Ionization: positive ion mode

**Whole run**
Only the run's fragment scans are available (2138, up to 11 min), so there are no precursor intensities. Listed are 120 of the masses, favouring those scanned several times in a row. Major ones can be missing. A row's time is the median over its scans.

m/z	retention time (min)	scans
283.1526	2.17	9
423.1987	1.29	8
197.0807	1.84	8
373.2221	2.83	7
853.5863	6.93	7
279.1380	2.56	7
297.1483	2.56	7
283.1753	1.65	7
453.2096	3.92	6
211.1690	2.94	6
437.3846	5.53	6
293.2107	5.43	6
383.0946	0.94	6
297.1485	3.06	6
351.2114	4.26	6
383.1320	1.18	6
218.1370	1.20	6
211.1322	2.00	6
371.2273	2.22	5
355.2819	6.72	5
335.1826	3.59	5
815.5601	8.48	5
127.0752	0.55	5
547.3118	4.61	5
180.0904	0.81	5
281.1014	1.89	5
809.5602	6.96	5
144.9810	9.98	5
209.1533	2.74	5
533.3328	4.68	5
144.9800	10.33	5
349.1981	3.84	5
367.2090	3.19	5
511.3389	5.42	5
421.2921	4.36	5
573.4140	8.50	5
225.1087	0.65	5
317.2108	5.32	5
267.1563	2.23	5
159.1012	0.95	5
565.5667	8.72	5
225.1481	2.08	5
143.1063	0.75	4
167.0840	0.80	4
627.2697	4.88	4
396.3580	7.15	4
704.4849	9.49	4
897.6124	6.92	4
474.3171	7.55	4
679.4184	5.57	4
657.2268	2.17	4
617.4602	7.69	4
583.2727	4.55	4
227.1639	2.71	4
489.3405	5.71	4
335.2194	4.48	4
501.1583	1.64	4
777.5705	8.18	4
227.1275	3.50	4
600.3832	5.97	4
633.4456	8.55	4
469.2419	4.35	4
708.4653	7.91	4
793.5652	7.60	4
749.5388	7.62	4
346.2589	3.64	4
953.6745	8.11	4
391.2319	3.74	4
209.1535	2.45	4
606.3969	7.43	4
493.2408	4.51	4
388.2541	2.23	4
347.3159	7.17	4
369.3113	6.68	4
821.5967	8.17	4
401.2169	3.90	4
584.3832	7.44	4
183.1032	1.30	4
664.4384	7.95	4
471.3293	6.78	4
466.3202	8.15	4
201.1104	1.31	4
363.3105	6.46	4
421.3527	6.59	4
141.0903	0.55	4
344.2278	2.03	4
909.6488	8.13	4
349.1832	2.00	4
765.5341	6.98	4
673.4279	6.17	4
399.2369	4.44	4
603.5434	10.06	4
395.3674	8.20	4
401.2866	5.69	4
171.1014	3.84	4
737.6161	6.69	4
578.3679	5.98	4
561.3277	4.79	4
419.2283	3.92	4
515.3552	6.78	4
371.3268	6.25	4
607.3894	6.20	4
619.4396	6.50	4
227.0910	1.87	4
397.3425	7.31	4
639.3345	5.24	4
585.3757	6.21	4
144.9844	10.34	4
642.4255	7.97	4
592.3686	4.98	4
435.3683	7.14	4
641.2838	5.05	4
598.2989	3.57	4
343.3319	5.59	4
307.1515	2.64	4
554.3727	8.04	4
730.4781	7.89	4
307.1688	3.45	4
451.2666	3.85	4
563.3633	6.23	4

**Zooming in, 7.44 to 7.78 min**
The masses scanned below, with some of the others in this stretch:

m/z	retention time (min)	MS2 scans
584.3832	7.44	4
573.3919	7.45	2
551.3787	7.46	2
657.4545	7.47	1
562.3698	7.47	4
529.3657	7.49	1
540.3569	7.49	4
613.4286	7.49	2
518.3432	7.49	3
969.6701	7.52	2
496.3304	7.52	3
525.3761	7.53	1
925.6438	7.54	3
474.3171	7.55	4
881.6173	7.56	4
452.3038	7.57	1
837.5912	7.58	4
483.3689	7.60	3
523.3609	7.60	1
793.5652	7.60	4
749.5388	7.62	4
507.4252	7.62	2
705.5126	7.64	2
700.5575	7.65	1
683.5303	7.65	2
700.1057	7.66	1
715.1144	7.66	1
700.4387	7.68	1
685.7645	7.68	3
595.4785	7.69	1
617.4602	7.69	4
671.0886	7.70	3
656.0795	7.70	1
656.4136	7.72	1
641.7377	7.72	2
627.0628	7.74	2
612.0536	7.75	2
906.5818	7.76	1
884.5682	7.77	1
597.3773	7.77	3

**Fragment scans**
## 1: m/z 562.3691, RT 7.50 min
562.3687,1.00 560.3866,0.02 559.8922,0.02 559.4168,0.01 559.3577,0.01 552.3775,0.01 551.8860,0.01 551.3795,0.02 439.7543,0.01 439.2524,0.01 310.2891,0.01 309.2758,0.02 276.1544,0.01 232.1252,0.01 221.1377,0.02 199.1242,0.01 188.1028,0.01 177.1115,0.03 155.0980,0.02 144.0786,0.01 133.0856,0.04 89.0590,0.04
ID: Fragments with one fitting formula: 133.0856 C6H13O3+, 89.0590 C4H9O2+.

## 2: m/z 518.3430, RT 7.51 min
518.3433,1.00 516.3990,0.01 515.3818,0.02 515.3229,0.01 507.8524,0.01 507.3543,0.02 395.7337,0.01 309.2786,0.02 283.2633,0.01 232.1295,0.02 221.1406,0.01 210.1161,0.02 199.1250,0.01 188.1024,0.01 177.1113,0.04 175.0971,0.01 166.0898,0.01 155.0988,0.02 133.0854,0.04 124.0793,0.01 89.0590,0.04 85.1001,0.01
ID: Fragments with one fitting formula: 89.0590 C4H9O2+.

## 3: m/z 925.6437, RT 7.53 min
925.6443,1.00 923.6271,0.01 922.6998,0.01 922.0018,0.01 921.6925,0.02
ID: Best ion formula, uncertain: C46H94NaO16+. This ion alone may not settle the call.

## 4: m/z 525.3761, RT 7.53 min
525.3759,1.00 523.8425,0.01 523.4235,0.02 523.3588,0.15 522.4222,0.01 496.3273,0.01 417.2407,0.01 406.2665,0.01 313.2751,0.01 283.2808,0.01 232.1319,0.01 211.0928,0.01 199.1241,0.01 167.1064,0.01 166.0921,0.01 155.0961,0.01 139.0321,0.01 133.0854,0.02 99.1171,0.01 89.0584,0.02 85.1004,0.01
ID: Best ion formula, uncertain: C28H54NaO7+.

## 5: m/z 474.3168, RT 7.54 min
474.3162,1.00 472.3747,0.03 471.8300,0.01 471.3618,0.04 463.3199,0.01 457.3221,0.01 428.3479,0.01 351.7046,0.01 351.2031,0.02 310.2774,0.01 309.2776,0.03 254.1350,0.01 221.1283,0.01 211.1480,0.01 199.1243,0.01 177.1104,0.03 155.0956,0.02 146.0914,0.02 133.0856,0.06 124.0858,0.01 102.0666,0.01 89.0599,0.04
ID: Fragments with one fitting formula: 146.0914 C5H12N3O2+, 133.0856 C6H13O3+, 89.0599 C4H9O2+.

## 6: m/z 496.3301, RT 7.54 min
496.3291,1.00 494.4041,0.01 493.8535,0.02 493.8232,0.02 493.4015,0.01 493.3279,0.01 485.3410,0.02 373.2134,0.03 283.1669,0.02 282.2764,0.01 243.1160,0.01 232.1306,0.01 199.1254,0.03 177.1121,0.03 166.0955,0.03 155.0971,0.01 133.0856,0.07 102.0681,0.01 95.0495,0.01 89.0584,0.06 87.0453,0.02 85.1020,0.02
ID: Fragments with one fitting formula: 133.0856 C6H13O3+, 95.0495 C6H7O+.

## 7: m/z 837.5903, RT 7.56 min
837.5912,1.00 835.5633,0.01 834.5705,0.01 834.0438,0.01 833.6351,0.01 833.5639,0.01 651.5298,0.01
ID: Best ion formula, uncertain: C42H86NaO14+. This ion alone may not settle the call.

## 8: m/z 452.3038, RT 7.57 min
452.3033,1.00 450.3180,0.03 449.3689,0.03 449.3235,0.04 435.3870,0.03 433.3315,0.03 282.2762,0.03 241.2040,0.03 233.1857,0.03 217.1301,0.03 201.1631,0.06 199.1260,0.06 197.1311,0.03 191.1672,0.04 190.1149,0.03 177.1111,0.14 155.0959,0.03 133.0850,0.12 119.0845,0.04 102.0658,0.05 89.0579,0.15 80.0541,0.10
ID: Fragments with one fitting formula: 102.0658 C3H8N3O+.

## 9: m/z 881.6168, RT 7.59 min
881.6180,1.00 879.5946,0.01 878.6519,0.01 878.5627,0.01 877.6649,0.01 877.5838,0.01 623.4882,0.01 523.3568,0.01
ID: Best ion formula, uncertain: C44H90NaO15+. This ion alone may not settle the call.

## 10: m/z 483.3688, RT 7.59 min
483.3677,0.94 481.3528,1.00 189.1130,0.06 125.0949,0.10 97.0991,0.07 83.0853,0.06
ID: Best ion formula, uncertain: C28H51O6+. This scan alone may not settle the call.

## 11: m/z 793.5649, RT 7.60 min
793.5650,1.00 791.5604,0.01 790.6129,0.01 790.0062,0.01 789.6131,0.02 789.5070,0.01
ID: Best ion formula, uncertain: C40H82NaO13+. This ion alone may not settle the call.

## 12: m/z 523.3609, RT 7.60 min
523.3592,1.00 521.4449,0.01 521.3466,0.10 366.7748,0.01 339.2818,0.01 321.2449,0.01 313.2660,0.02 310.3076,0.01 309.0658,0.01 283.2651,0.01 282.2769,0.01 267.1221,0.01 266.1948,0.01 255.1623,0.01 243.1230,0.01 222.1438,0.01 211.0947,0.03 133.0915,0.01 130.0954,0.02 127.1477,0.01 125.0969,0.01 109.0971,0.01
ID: Best ion formula, uncertain: C28H52NaO7+. This scan alone may not settle the call.

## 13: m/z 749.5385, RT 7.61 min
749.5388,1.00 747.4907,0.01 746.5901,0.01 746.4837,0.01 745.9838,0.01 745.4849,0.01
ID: Best ion formula, uncertain: C38H78NaO12+. This ion alone may not settle the call.

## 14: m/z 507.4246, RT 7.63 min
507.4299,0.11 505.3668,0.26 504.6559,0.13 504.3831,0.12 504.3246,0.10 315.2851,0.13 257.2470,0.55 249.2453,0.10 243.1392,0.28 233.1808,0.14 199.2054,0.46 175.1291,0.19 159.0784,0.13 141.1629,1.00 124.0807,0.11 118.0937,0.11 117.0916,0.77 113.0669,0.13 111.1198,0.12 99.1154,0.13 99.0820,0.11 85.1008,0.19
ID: Ion C28H59O7+, likely [M+H]+ of C28H58O7; structure open. This scan alone may not settle the call.
Chance of each structure for C28H58O7 [M+H]+:
  CCCCCCCCCCOCC(C)OCC(C)OCC(C)OCC(C)OCC(C)OCC(C)O (in silico) (0.10)
  none of these (0.90)
Annotated peaks:
  507.4299: C28H59O7+ precursor
  257.2470: C16H33O2+
  199.2054: C13H27O+
  141.1629: C10H21+
  117.0916: C6H13O2+
  85.1008: C6H13+

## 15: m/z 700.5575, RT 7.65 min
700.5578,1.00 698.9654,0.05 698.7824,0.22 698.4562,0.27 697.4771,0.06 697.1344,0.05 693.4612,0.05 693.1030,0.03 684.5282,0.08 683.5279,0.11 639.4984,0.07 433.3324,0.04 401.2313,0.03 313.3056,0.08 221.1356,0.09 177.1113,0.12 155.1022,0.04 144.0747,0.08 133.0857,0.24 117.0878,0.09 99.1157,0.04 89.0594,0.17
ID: Best ion formula, uncertain: C36H78NO11+. This scan alone may not settle the call.

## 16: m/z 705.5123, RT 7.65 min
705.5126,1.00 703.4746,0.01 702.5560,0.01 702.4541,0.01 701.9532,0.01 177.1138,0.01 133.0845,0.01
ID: Best ion formula, uncertain: C36H74NaO11+. This ion alone may not settle the call.

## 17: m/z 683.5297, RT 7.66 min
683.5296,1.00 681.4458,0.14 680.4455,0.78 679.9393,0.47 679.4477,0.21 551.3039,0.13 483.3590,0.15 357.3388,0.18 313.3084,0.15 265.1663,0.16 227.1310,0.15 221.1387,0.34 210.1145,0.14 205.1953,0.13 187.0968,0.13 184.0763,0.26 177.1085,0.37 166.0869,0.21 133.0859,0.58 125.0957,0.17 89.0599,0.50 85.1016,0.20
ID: Fragments with one fitting formula: 133.0859 C6H13O3+, 125.0957 C8H13O+, 89.0599 C4H9O2+, 85.1016 C6H13+.

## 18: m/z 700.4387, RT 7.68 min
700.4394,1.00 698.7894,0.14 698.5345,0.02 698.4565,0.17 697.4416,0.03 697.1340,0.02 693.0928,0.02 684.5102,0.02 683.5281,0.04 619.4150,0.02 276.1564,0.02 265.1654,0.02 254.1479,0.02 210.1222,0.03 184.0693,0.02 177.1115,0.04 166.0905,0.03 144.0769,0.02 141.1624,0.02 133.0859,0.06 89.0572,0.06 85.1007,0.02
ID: Fragments with one fitting formula: 133.0859 C6H13O3+, 85.1007 C6H13+.

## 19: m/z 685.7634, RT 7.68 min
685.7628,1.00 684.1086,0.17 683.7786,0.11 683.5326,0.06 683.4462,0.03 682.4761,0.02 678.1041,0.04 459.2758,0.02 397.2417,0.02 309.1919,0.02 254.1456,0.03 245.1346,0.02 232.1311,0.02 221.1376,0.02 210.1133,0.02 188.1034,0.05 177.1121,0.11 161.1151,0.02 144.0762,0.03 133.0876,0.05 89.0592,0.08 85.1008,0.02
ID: Fragments with one fitting formula: 144.0762 C5H10N3O2+, 89.0592 C4H9O2+, 85.1008 C6H13+.

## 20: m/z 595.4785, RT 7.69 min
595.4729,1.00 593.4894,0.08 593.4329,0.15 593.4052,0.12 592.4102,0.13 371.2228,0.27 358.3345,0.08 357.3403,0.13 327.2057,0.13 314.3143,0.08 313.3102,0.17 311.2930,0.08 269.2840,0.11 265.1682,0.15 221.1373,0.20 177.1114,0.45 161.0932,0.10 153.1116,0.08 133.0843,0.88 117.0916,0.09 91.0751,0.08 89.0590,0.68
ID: Fragments with one fitting formula: 91.0751 C4H11O2+, 89.0590 C4H9O2+.

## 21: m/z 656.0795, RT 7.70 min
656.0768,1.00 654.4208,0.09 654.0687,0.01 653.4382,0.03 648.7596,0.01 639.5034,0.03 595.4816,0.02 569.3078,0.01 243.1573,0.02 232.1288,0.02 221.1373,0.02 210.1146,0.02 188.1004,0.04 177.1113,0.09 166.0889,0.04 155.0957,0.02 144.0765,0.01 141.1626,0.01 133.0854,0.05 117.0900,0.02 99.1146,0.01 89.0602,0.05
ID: Fragments with one fitting formula: 144.0765 C5H10N3O2+, 89.0602 C4H9O2+.

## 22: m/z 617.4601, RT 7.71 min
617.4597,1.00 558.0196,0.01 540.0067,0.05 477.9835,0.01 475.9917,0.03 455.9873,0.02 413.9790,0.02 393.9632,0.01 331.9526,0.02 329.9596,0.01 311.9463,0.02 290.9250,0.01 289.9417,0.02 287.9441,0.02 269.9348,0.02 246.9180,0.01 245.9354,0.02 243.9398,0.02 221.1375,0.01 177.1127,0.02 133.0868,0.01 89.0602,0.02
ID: Composition C32H66NaO9+; not identified further. This ion alone may not settle the call.

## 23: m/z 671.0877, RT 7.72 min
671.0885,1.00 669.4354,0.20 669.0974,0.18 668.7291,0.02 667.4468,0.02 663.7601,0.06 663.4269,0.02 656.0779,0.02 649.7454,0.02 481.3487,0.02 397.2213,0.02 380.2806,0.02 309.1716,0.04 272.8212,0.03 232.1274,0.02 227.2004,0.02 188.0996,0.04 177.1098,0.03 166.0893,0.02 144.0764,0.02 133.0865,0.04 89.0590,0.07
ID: Fragments with one fitting formula: 144.0764 C5H10N3O2+, 89.0590 C4H9O2+.

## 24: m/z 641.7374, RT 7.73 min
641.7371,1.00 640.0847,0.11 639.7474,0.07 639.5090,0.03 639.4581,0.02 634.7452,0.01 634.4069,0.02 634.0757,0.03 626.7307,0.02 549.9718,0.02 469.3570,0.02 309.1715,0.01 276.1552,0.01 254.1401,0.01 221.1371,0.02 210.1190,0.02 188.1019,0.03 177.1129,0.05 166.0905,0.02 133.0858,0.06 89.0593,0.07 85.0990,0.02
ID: Fragments with one fitting formula: 133.0858 C6H13O3+, 89.0593 C4H9O2+.

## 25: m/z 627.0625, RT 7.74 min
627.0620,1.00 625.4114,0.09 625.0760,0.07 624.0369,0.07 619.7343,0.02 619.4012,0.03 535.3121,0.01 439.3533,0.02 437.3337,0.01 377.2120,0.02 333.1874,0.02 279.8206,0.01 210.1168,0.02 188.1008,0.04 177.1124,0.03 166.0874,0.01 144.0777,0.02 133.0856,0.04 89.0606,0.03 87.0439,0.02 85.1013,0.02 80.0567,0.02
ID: Fragments with one fitting formula: 133.0856 C6H13O3+, 87.0439 C4H7O2+, 85.1013 C6H13+.

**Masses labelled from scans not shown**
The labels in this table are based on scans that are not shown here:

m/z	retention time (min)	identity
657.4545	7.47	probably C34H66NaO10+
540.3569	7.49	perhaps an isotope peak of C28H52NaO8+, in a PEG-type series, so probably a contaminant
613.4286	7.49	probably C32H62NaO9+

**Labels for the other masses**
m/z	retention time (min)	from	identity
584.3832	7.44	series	likely a PEG-type polymer or detergent, one of a series 44.026 Da apart in neutral mass
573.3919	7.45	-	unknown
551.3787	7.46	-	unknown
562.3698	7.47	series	likely a PEG-type polymer or detergent, one of a series 44.026 Da apart in neutral mass
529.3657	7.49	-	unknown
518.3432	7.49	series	likely a PEG-type polymer or detergent, one of a series 44.026 Da apart in neutral mass
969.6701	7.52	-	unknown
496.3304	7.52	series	likely a PEG-type polymer or detergent, one of a series 44.026 Da apart in neutral mass
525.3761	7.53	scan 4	tentatively C28H54NaO7+
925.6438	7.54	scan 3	tentatively C46H94NaO16+
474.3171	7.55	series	likely a PEG-type polymer or detergent, one of a series 44.026 Da apart in neutral mass
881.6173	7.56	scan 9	tentatively C44H90NaO15+
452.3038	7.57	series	likely a PEG-type polymer or detergent, one of a series 44.026 Da apart in neutral mass
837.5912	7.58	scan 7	tentatively C42H86NaO14+
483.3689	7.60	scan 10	tentatively C28H51O6+
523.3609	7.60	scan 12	tentatively C28H52NaO7+
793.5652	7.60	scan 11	tentatively C40H82NaO13+
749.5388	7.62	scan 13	tentatively C38H78NaO12+
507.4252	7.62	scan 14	probably C28H58O7 [M+H]+
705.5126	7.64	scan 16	tentatively C36H74NaO11+
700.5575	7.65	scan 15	tentatively C36H78NO11+
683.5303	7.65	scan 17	unknown
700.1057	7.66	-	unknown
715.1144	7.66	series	likely a PEG-type polymer or detergent, one of a series 44.026 Da apart in neutral mass
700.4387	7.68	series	likely a PEG-type polymer or detergent, one of a series 44.026 Da apart in neutral mass
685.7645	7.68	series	likely a PEG-type polymer or detergent, one of a series 44.026 Da apart in neutral mass
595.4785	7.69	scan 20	unknown
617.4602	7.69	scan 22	probably C32H66NaO9+
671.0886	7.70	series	likely a PEG-type polymer or detergent, one of a series 44.026 Da apart in neutral mass
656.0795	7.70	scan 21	unknown
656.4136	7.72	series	likely a PEG-type polymer or detergent, one of a series 44.026 Da apart in neutral mass
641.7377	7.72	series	likely a PEG-type polymer or detergent, one of a series 44.026 Da apart in neutral mass
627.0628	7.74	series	likely a PEG-type polymer or detergent, one of a series 44.026 Da apart in neutral mass
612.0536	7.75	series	likely a PEG-type polymer or detergent, one of a series 44.026 Da apart in neutral mass
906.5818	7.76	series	likely a PEG-type polymer or detergent, one of a series 44.026 Da apart in neutral mass
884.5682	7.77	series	likely a PEG-type polymer or detergent, one of a series 44.026 Da apart in neutral mass
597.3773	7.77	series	likely a PEG-type polymer or detergent, one of a series 44.026 Da apart in neutral mass